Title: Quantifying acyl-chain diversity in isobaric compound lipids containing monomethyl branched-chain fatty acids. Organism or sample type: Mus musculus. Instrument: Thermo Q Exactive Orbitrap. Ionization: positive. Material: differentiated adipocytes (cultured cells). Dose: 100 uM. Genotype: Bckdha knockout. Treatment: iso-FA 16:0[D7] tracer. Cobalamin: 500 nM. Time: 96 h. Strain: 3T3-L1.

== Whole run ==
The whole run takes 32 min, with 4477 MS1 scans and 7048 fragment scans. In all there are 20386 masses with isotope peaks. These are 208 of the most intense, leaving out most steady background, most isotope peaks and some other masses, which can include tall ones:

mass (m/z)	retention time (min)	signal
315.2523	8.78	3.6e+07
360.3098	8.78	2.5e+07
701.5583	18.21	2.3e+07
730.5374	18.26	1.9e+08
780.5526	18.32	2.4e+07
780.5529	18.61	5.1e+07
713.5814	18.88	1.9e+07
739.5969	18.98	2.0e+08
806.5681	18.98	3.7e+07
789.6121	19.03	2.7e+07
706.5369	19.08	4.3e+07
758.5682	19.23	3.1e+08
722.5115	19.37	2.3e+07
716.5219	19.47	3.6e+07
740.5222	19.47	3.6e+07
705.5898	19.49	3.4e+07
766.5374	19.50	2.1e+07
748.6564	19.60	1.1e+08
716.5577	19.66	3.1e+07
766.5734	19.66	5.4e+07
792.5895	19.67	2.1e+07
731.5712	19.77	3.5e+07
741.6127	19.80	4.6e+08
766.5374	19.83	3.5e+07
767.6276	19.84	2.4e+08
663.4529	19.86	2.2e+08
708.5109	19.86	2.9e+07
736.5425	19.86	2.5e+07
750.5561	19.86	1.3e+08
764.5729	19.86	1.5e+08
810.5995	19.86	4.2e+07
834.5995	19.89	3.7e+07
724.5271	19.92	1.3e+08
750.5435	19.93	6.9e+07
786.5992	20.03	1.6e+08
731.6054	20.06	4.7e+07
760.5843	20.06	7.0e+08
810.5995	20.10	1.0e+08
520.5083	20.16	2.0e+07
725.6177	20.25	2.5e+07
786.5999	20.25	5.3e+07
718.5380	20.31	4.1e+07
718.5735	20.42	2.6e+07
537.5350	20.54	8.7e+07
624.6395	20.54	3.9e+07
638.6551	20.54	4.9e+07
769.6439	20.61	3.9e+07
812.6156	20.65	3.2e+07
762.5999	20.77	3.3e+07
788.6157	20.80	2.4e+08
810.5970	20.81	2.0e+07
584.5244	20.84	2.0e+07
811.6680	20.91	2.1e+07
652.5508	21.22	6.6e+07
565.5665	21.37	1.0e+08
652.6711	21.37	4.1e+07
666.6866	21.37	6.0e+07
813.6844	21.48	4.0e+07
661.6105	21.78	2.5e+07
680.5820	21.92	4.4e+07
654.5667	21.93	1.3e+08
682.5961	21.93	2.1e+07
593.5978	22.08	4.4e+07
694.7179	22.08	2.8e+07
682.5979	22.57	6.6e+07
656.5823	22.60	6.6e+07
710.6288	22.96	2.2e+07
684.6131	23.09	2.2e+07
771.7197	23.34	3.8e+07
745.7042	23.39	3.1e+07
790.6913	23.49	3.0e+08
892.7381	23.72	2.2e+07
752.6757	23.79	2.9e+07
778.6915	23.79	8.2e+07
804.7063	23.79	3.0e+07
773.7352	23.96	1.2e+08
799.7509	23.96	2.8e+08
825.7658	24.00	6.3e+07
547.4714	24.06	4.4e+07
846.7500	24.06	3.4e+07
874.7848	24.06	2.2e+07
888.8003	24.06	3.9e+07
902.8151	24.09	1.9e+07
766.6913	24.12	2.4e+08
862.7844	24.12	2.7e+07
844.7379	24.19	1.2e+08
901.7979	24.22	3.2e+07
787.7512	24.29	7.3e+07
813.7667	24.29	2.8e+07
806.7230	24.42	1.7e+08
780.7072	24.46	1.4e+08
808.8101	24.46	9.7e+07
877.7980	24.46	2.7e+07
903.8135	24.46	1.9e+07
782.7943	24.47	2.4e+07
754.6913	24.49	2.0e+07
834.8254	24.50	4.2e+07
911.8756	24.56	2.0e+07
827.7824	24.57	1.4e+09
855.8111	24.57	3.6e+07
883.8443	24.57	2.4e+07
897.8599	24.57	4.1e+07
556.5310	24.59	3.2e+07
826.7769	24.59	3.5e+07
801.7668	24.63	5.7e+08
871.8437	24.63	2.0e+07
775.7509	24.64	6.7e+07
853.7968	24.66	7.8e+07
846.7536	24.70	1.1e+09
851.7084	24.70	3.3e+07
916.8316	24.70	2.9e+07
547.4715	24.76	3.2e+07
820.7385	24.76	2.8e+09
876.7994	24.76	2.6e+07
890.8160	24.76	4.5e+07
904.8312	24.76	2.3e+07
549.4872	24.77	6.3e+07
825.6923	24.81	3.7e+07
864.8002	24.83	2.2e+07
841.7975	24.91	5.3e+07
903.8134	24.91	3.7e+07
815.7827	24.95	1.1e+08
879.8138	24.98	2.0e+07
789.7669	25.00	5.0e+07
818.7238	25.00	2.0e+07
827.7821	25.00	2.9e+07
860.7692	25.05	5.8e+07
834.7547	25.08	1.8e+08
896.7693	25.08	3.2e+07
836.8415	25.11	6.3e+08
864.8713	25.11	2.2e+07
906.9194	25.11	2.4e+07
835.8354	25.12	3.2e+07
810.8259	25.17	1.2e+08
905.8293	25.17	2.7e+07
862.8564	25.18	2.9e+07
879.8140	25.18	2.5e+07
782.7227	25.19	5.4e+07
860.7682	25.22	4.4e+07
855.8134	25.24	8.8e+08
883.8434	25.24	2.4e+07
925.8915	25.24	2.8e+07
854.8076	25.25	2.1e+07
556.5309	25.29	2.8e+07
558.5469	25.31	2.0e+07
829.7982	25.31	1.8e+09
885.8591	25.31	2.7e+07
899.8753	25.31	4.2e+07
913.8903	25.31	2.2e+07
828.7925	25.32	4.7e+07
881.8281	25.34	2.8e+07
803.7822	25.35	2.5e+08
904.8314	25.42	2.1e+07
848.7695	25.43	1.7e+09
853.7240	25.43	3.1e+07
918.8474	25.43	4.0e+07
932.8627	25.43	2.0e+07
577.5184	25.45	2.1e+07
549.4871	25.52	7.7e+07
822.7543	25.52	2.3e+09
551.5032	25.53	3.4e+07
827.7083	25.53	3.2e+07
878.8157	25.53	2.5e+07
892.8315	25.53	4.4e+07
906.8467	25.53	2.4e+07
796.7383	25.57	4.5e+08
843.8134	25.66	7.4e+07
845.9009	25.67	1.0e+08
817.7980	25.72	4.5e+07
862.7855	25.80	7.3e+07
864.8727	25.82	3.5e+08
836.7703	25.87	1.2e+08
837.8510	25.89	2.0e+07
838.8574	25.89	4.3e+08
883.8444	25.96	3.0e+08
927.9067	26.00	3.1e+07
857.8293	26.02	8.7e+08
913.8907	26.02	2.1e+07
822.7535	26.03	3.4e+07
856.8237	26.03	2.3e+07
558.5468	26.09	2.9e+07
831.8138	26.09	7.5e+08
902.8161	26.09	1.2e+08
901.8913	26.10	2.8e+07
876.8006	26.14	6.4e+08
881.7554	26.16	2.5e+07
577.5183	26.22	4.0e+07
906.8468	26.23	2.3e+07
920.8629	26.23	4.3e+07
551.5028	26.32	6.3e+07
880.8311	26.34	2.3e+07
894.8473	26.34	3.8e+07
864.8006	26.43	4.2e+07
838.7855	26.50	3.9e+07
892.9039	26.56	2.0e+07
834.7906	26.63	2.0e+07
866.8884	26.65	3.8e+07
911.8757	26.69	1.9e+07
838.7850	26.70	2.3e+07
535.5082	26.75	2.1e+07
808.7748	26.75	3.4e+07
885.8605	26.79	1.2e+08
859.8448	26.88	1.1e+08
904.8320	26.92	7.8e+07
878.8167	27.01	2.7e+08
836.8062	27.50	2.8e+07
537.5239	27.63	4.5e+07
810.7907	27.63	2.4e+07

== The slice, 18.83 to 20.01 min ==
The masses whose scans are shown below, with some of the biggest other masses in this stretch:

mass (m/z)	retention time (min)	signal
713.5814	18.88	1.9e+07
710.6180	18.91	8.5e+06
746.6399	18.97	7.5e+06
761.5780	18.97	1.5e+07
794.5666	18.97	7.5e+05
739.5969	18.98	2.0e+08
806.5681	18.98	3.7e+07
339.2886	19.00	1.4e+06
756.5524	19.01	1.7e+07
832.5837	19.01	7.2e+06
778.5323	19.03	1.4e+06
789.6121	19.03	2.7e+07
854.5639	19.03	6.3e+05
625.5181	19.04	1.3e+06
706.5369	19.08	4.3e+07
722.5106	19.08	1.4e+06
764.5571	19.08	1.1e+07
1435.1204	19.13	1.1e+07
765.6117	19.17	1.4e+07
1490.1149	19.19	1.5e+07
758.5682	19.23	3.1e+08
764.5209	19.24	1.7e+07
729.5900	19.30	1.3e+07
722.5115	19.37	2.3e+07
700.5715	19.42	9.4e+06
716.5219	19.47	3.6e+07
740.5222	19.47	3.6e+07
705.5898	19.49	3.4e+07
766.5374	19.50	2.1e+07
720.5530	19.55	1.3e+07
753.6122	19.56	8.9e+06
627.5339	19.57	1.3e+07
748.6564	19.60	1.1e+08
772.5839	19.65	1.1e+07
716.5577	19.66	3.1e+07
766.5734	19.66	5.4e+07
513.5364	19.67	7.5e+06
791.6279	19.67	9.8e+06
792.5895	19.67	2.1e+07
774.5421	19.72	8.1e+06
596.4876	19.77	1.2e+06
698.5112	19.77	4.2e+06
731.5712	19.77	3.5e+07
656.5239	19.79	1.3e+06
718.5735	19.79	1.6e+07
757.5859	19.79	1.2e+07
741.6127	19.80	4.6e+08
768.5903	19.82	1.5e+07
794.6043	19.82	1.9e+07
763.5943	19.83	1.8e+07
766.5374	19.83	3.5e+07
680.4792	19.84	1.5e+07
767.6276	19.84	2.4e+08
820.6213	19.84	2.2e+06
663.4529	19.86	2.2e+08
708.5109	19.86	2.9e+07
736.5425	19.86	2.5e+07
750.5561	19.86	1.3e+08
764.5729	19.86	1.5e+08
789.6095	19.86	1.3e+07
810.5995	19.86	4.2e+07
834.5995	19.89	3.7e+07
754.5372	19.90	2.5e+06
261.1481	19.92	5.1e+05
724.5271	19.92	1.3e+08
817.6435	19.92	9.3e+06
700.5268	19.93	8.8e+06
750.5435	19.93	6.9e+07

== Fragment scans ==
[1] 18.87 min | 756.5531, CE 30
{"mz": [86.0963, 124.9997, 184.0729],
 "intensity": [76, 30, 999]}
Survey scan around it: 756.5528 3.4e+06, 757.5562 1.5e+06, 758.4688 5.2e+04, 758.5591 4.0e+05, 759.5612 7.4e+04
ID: Likely formula C42H78NO8P ([M+H]+, ion C42H79NO8P+). Estimated probability 0.93. Likely class: Glycerophospholipids.
Peak formulas, by exact mass: 86.0963 C5H12N+ | 184.0729 C5H15NO4P+

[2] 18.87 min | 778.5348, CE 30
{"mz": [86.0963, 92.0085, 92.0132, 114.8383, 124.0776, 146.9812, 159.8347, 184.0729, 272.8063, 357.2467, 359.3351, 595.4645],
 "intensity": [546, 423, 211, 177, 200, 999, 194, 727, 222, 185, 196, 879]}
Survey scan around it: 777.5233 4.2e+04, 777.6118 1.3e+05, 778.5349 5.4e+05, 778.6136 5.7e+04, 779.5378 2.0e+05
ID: Comes out with scan 1, and together they fit one molecule, C42H78NO8P, as [M+H]+ there and [M+Na]+ here. Likely the lipid PC 34:3 (C42H78NO8P, [M+Na]+). Estimated probability 0.85.
Peak formulas, by exact mass: 86.0963 C5H12N+ | 146.9812 C2H5NaO4P+

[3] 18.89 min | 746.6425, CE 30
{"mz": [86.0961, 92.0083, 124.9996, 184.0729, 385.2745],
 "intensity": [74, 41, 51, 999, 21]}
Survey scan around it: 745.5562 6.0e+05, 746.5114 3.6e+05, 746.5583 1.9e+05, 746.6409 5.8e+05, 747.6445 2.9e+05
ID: Ranked ion formulas (unconfirmed): C43H89NO6P+, score 0.70. If C43H89NO6P+: fragments: 184.0729 C5H15NO4P+, 124.9996 C2H6O4P+, 86.0961 C5H12N+. The spectrum may be mixed.

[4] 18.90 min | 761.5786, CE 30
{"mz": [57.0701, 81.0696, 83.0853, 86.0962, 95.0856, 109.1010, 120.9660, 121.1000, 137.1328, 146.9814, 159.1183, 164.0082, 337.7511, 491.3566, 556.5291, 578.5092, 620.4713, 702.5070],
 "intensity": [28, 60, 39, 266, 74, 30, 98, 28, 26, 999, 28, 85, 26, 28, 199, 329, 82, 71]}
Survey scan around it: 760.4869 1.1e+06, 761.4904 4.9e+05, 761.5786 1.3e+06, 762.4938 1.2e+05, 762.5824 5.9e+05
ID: Tentative composition C41H82N2O8P+. Another ion of the same compound would help confirm this. Much of the strong signal is not assigned to this ion.

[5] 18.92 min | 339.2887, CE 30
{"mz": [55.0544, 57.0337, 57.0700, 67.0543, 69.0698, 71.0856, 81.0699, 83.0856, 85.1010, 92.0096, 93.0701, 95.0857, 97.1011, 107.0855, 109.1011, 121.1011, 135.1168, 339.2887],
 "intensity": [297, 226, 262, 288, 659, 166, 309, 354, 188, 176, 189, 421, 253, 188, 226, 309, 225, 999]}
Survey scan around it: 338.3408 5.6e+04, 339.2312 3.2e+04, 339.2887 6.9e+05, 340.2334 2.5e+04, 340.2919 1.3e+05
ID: Composition C21H39O3+; not identified further. Estimated probability 1.00. Likely class: Glycerolipids.
Peak formulas, by exact mass: 55.0544 C4H7+ | 57.0337 C3H5O+ | 57.0700 C4H9+ | 67.0543 C5H7+ | 69.0698 C5H9+ | 71.0856 C5H11+ | 81.0699 C6H9+ | 83.0856 C6H11+ | 85.1010 C6H13+ | 93.0701 C7H9+ | 95.0857 C7H11+ | 97.1011 C7H13+ | 107.0855 C8H11+ | 109.1011 C8H13+ | 121.1011 C9H13+ | 135.1168 C10H15+ | 339.2887 C21H39O3+ precursor

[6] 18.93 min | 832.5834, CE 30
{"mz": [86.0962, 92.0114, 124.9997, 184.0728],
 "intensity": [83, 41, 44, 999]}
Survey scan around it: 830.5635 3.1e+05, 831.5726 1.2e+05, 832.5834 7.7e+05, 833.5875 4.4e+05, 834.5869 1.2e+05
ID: Fragments are those of a phosphatidylcholine. Mass fits PC 40:7, C48H82NO8P, as [M+H]+. Only the total of carbons and double bonds is known.
Peak formulas, by exact mass: 86.0962 C5H12N+ | 124.9997 C2H6O4P+ | 184.0728 C5H15NO4P+

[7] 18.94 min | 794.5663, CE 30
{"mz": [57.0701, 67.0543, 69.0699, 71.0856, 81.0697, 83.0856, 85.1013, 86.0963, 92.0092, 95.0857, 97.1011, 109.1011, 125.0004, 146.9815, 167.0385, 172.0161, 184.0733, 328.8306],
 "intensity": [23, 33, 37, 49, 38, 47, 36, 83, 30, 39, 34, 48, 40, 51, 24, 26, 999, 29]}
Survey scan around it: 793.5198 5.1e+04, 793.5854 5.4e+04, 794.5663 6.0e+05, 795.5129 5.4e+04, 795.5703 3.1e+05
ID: Tentative composition C45H81NO8P+.
Peak formulas, by exact mass: 71.0856 C5H11+ | 83.0856 C6H11+ | 86.0963 C5H12N+ | 109.1011 C8H13+ | 125.0004 C2H6O4P+ | 184.0733 C5H15NO4P+

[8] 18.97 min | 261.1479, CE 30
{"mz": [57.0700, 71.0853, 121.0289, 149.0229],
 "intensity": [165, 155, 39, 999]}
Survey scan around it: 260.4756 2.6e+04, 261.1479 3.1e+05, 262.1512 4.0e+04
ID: Composition C16H21O3+; not identified further. Estimated probability 1.00.
Peak formulas, by exact mass: 57.0700 C4H9+ | 71.0853 C5H11+ | 149.0229 C8H5O3+

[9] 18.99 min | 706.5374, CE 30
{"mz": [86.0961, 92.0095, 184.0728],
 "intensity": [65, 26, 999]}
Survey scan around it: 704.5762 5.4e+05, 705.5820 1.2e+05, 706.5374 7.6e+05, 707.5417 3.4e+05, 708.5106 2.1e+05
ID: Fragments are those of a phosphatidylcholine. Mass fits PC 30:0, C38H76NO8P, as [M+H]+.
Peak formulas, by exact mass: 86.0961 C5H12N+ | 184.0728 C5H15NO4P+

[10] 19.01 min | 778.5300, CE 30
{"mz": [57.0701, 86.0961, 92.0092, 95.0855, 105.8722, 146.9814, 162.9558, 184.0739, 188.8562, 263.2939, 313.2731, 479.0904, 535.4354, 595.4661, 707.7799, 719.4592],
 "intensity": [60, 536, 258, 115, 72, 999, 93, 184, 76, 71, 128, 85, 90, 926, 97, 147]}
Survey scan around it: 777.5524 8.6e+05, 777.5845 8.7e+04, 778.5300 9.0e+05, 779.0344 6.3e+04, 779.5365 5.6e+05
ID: Elutes with scan 1, and together they fit one molecule, C42H78NO8P, as [M+H]+ there and [M+Na]+ here. Likely the lipid PC 34:3 (C42H78NO8P, [M+Na]+). Estimated probability 0.86.
Peak formulas, by exact mass: 57.0701 C4H9+ | 86.0961 C5H12N+ | 95.0855 C7H11+ | 146.9814 C2H5NaO4P+ | 184.0739 C5H15NO4P+ | 313.2731 C19H37O3+ | 535.4354 C33H59O5+ | 719.4592 C39H69NaO8P+ loss of C3H9N

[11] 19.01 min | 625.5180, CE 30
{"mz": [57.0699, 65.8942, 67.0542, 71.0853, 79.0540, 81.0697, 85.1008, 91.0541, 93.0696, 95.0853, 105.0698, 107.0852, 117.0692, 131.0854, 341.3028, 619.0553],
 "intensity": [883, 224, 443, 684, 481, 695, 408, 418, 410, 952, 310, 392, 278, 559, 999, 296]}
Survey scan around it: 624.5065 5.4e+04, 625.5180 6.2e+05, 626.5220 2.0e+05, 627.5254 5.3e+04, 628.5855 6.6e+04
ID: Tentative composition C41H69O4+. A better scan would help confirm this. Estimated probability 0.73.
Peak formulas, by exact mass: 57.0699 C4H9+ | 67.0542 C5H7+ | 71.0853 C5H11+ | 79.0540 C6H7+ | 81.0697 C6H9+ | 85.1008 C6H13+ | 91.0541 C7H7+ | 93.0696 C7H9+ | 95.0853 C7H11+ | 105.0698 C8H9+ | 107.0852 C8H11+ | 117.0692 C9H9+ | 131.0854 C10H11+

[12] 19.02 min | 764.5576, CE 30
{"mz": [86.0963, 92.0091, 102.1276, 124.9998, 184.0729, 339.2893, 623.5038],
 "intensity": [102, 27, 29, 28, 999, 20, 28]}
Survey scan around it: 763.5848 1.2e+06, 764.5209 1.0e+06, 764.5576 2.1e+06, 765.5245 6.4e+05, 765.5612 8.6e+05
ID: Lipid: PC O-36:6 (C44H78NO7P, [M+H]+).
Peak formulas, by exact mass: 86.0963 C5H12N+ | 184.0729 C5H15NO4P+

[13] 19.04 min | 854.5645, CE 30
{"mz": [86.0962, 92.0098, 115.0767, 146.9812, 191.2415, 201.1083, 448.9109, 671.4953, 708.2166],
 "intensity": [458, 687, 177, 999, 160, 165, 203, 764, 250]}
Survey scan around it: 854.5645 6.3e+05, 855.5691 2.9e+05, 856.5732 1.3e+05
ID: Elutes with scan 6, and together they fit one molecule, C48H82NO8P, as [M+H]+ there and [M+Na]+ here. [M+Na]+ of PC 40:7, C48H82NO8P. Another ion of the same compound would help confirm this. Estimated probability 0.90.
Peak formulas, by exact mass: 86.0962 C5H12N+ | 92.0098 C3H3NNaO+ | 146.9812 C2H5NaO4P+ | 201.1083 C8H18NaO4+

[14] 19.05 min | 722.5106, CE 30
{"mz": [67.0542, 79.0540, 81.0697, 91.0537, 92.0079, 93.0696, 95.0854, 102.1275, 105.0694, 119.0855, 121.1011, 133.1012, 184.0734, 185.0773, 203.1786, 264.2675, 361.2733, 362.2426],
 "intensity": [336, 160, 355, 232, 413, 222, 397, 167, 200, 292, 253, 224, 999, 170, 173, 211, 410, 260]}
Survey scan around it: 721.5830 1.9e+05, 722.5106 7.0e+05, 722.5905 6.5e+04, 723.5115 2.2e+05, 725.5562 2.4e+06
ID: Tentative composition C41H73NO7P+. Estimated probability 0.80.
Peak formulas, by exact mass: 67.0542 C5H7+ | 79.0540 C6H7+ | 81.0697 C6H9+ | 91.0537 C7H7+ | 93.0696 C7H9+ | 95.0854 C7H11+ | 102.1275 C6H16N+ | 105.0694 C8H9+ | 119.0855 C9H11+ | 121.1011 C9H13+ | 133.1012 C10H13+ | 184.0734 C5H15NO4P+ | 203.1786 C15H23+ | 264.2675 C18H34N+ | 361.2733 C23H37O3+

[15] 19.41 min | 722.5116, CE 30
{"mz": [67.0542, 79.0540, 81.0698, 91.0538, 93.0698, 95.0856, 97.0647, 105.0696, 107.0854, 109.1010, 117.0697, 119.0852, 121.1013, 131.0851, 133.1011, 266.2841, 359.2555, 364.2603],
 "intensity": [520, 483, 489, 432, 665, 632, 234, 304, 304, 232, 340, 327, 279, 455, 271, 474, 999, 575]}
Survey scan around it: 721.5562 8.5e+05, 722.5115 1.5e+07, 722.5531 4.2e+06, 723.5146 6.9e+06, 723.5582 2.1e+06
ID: Composition C41H73NO7P+; not identified further. Estimated probability 1.00.
Peak formulas, by exact mass: 67.0542 C5H7+ | 79.0540 C6H7+ | 81.0698 C6H9+ | 91.0538 C7H7+ | 93.0698 C7H9+ | 95.0856 C7H11+ | 97.0647 C6H9O+ | 105.0696 C8H9+ | 107.0854 C8H11+ | 109.1010 C8H13+ | 117.0697 C9H9+ | 119.0852 C9H11+ | 121.1013 C9H13+ | 131.0851 C10H11+ | 133.1011 C10H13+ | 266.2841 C18H36N+ | 364.2603 C18H39NO4P+

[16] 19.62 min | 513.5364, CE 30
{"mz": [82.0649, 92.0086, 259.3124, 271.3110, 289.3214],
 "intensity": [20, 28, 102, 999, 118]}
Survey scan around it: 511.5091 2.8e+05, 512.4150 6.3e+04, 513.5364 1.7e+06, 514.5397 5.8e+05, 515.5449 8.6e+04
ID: Ranked ion formulas (unconfirmed): C32H69N2O2+, score 0.16.

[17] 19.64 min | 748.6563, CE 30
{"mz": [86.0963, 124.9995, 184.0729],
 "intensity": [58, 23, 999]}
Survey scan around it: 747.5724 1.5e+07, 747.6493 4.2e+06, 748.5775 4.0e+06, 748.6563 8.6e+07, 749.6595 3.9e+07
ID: Ranked ion formulas (unconfirmed): C43H91NO6P+, score 0.78. If C43H91NO6P+: fragment formulas: 184.0729 C5H15NO4P+, 86.0963 C5H12N+.

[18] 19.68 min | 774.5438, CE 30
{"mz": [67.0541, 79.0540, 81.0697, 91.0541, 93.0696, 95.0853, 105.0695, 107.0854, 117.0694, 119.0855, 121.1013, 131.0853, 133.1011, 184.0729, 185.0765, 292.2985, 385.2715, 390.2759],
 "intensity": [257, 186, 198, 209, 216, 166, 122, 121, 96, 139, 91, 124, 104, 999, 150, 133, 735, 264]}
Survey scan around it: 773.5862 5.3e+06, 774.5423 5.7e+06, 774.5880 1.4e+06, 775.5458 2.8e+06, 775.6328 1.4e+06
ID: Composition C45H77NO7P+; not identified further. Estimated probability 0.99.
Peak formulas, by exact mass: 67.0541 C5H7+ | 79.0540 C6H7+ | 81.0697 C6H9+ | 91.0541 C7H7+ | 93.0696 C7H9+ | 95.0853 C7H11+ | 105.0695 C8H9+ | 107.0854 C8H11+ | 117.0694 C9H9+ | 119.0855 C9H11+ | 121.1013 C9H13+ | 131.0853 C10H11+ | 133.1011 C10H13+ | 184.0729 C5H15NO4P+ | 292.2985 C20H38N+ | 390.2759 C20H41NO4P+

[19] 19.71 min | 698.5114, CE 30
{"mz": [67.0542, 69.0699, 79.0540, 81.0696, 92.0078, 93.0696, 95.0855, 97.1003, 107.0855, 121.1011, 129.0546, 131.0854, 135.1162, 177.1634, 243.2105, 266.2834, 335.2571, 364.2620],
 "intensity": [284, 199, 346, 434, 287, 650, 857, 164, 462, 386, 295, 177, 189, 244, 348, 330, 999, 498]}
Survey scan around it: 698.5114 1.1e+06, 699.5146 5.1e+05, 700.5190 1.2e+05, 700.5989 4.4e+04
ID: Composition C39H73NO7P+; not identified further. Estimated probability 0.99. Likely class: Glycerophospholipids.
Peak formulas, by exact mass: 67.0542 C5H7+ | 69.0699 C5H9+ | 79.0540 C6H7+ | 81.0696 C6H9+ | 93.0696 C7H9+ | 95.0855 C7H11+ | 97.1003 C7H13+ | 107.0855 C8H11+ | 121.1011 C9H13+ | 129.0546 C6H9O3+ | 131.0854 C10H11+ | 135.1162 C10H15+ | 177.1634 C13H21+ | 243.2105 C18H27+ | 266.2834 C18H36N+ | 335.2571 C21H35O3+ | 364.2620 C25H34NO+

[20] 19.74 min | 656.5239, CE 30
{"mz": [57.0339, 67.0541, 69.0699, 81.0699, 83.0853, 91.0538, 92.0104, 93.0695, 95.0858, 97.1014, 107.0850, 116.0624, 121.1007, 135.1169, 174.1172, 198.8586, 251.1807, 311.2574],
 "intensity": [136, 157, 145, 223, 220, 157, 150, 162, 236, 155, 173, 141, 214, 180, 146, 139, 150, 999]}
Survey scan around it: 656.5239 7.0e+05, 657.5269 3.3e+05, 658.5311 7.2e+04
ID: Tentative composition C41H70NO5+.
Peak formulas, by exact mass: 57.0339 C3H5O+ | 67.0541 C5H7+ | 69.0699 C5H9+ | 81.0699 C6H9+ | 83.0853 C6H11+ | 91.0538 C7H7+ | 93.0695 C7H9+ | 95.0858 C7H11+ | 97.1014 C7H13+ | 107.0850 C8H11+ | 116.0624 C9H8+• | 121.1007 C9H13+ | 135.1169 C10H15+ | 311.2574 C19H35O3+

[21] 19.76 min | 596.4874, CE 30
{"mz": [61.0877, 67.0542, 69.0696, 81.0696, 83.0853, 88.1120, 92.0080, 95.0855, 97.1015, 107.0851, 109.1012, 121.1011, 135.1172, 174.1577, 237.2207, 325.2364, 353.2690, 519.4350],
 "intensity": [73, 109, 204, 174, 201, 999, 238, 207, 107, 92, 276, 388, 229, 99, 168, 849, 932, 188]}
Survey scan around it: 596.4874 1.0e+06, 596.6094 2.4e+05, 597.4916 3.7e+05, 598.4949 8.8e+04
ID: Composition C35H66NO6+; not identified further. Estimated probability 0.99. Likely class: Glycerolipids.
Peak formulas, by exact mass: 67.0542 C5H7+ | 69.0696 C5H9+ | 81.0696 C6H9+ | 83.0853 C6H11+ | 95.0855 C7H11+ | 97.1015 C7H13+ | 107.0851 C8H11+ | 109.1012 C8H13+ | 121.1011 C9H13+ | 135.1172 C10H15+ | 237.2207 C16H29O+ | 325.2364 C19H33O4+ | 353.2690 C21H37O4+

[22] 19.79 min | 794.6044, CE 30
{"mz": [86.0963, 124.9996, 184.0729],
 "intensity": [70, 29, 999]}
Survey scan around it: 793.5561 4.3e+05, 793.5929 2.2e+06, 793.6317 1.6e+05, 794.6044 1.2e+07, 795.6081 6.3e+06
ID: [M+H]+ of PC O-38:5, C46H84NO7P (rule-based lipid annotation).
Peak formulas, by exact mass: 86.0963 C5H12N+ | 184.0729 C5H15NO4P+

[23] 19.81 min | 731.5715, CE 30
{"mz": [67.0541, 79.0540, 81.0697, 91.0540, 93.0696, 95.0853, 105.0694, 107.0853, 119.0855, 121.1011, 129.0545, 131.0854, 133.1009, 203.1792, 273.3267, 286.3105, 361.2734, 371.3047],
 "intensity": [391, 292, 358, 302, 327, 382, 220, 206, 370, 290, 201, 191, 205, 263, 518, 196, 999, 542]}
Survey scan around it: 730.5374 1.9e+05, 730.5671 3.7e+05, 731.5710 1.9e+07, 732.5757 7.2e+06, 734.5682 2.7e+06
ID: Fragments with one fitting formula: 133.1009 C10H13+, 131.0854 C10H11+, 129.0545 C6H9O3+, 121.1011 C9H13+, 119.0855 C9H11+, 107.0853 C8H11+, 105.0694 C8H9+, 95.0853 C7H11+, 93.0696 C7H9+, 91.0540 C7H7+, 81.0697 C6H9+, 79.0540 C6H7+, 67.0541 C5H7+.

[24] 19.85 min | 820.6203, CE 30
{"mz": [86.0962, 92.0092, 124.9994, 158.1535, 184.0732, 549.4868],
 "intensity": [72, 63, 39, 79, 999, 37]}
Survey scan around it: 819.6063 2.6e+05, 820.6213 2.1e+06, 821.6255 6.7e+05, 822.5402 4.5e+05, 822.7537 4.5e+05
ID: ether phosphatidylcholine; PC O-40:6; C48H86NO7P; [M+H]+.
Peak formulas, by exact mass: 86.0962 C5H12N+ | 158.1535 C9H20NO+ | 184.0732 C5H15NO4P+

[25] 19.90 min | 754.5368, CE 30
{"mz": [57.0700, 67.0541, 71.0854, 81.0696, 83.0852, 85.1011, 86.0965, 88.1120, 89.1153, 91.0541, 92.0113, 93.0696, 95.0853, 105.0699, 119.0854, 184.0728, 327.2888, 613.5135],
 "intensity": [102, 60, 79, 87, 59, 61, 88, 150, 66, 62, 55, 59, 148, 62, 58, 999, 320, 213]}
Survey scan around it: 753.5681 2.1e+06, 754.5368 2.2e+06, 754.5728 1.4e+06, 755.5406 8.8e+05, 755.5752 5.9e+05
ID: Composition C42H77NO8P+; not identified further. Estimated probability 1.00.
Peak formulas, by exact mass: 57.0700 C4H9+ | 67.0541 C5H7+ | 71.0854 C5H11+ | 81.0696 C6H9+ | 83.0852 C6H11+ | 85.1011 C6H13+ | 86.0965 C5H12N+ | 88.1120 C5H14N+ | 91.0541 C7H7+ | 93.0696 C7H9+ | 95.0853 C7H11+ | 105.0699 C8H9+ | 119.0854 C9H11+ | 184.0728 C5H15NO4P+ | 327.2888 C20H39O3+

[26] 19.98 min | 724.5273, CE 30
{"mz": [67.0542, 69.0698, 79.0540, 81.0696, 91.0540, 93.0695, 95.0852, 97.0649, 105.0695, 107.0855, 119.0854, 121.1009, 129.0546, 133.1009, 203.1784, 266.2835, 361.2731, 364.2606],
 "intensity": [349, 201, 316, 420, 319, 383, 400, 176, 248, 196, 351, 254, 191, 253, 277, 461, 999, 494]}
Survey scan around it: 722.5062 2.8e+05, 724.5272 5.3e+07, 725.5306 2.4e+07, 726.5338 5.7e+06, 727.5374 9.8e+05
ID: Composition C41H75NO7P+; not identified further. Estimated probability 1.00. Likely class: Glycerophospholipids.
Peak formulas, by exact mass: 67.0542 C5H7+ | 69.0698 C5H9+ | 79.0540 C6H7+ | 81.0696 C6H9+ | 91.0540 C7H7+ | 93.0695 C7H9+ | 95.0852 C7H11+ | 97.0649 C6H9O+ | 105.0695 C8H9+ | 107.0855 C8H11+ | 119.0854 C9H11+ | 121.1009 C9H13+ | 129.0546 C6H9O3+ | 133.1009 C10H13+ | 203.1784 C15H23+ | 266.2835 C18H36N+ | 361.2731 C23H37O3+ | 364.2606 C18H39NO4P+

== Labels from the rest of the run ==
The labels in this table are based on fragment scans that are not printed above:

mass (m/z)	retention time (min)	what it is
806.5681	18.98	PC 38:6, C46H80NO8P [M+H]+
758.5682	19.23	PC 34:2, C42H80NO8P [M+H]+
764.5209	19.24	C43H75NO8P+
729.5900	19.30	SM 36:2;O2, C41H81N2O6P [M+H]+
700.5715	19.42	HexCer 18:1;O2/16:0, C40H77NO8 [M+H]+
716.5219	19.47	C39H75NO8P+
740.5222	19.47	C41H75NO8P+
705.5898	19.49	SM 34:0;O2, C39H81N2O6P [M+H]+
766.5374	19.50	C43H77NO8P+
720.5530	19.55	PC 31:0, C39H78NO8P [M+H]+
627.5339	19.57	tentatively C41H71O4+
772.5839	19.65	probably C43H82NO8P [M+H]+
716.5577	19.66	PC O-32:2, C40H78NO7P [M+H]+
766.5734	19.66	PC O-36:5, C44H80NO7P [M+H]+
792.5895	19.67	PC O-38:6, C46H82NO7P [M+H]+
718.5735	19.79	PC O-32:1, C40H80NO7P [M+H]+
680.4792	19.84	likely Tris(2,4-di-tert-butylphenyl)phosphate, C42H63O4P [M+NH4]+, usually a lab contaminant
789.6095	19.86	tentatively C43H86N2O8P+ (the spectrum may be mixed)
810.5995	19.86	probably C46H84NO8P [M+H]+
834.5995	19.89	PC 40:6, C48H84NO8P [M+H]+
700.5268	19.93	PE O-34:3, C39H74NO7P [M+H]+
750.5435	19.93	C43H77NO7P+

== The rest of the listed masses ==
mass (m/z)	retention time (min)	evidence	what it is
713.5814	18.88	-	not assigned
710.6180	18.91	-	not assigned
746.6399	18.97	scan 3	not assigned
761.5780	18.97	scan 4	tentatively C41H82N2O8P+ (the spectrum may be mixed)
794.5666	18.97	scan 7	tentatively C45H81NO8P+
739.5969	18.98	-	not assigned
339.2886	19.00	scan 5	C21H39O3+
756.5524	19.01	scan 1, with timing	probably [M+H]+ of the molecule that gives 778.5323 (likely PC 34:3)
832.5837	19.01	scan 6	PC 40:7, C48H82NO8P [M+H]+
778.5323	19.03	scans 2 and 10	likely PC 34:3, C42H78NO8P [M+Na]+
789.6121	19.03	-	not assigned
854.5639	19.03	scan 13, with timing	probably [M+Na]+ of the molecule that gives 832.5837 (PC 40:7)
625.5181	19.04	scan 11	tentatively C41H69O4+
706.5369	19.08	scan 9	PC 30:0, C38H76NO8P [M+H]+
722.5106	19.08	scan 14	tentatively C41H73NO7P+
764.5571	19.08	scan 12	PC O-36:6, C44H78NO7P [M+H]+
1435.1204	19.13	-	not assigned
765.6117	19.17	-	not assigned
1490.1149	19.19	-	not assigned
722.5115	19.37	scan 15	C41H73NO7P+
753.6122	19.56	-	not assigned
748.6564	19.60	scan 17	not assigned
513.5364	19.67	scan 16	not assigned
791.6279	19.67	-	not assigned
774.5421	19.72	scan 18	C45H77NO7P+
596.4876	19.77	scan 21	C35H66NO6+
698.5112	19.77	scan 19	C39H73NO7P+
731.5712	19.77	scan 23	not assigned
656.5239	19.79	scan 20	tentatively C41H70NO5+
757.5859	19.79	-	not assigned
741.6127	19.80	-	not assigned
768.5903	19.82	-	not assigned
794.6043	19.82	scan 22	PC O-38:5, C46H84NO7P [M+H]+
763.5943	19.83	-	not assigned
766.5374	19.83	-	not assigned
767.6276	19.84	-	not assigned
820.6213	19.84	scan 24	PC O-40:6, C48H86NO7P [M+H]+
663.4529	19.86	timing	probably [M+H]+ of the molecule that gives 680.4792 (likely Tris(2,4-di-tert-butylphenyl)phosphate), usually a lab contaminant
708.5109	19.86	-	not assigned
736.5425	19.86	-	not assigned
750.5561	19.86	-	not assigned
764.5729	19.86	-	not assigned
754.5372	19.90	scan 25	C42H77NO8P+
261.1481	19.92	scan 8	C16H21O3+
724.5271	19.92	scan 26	C41H75NO7P+
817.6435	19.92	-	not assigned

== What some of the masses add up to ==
- At 19.01 min, 2 masses probably come from one molecule, PC 40:7 (C48H82NO8P): 832.5837 [M+H]+ and 854.5639 [M+Na]+.
- At 19.03 min, 2 masses probably come from one molecule, likely PC 34:3 (C42H78NO8P): 778.5323 [M+Na]+ and 756.5524 [M+H]+.
- At 19.84 min, 2 masses probably come from one molecule, likely Tris(2,4-di-tert-butylphenyl)phosphate (C42H63O4P), usually a lab contaminant: 680.4792 [M+NH4]+ and 663.4529 [M+H]+.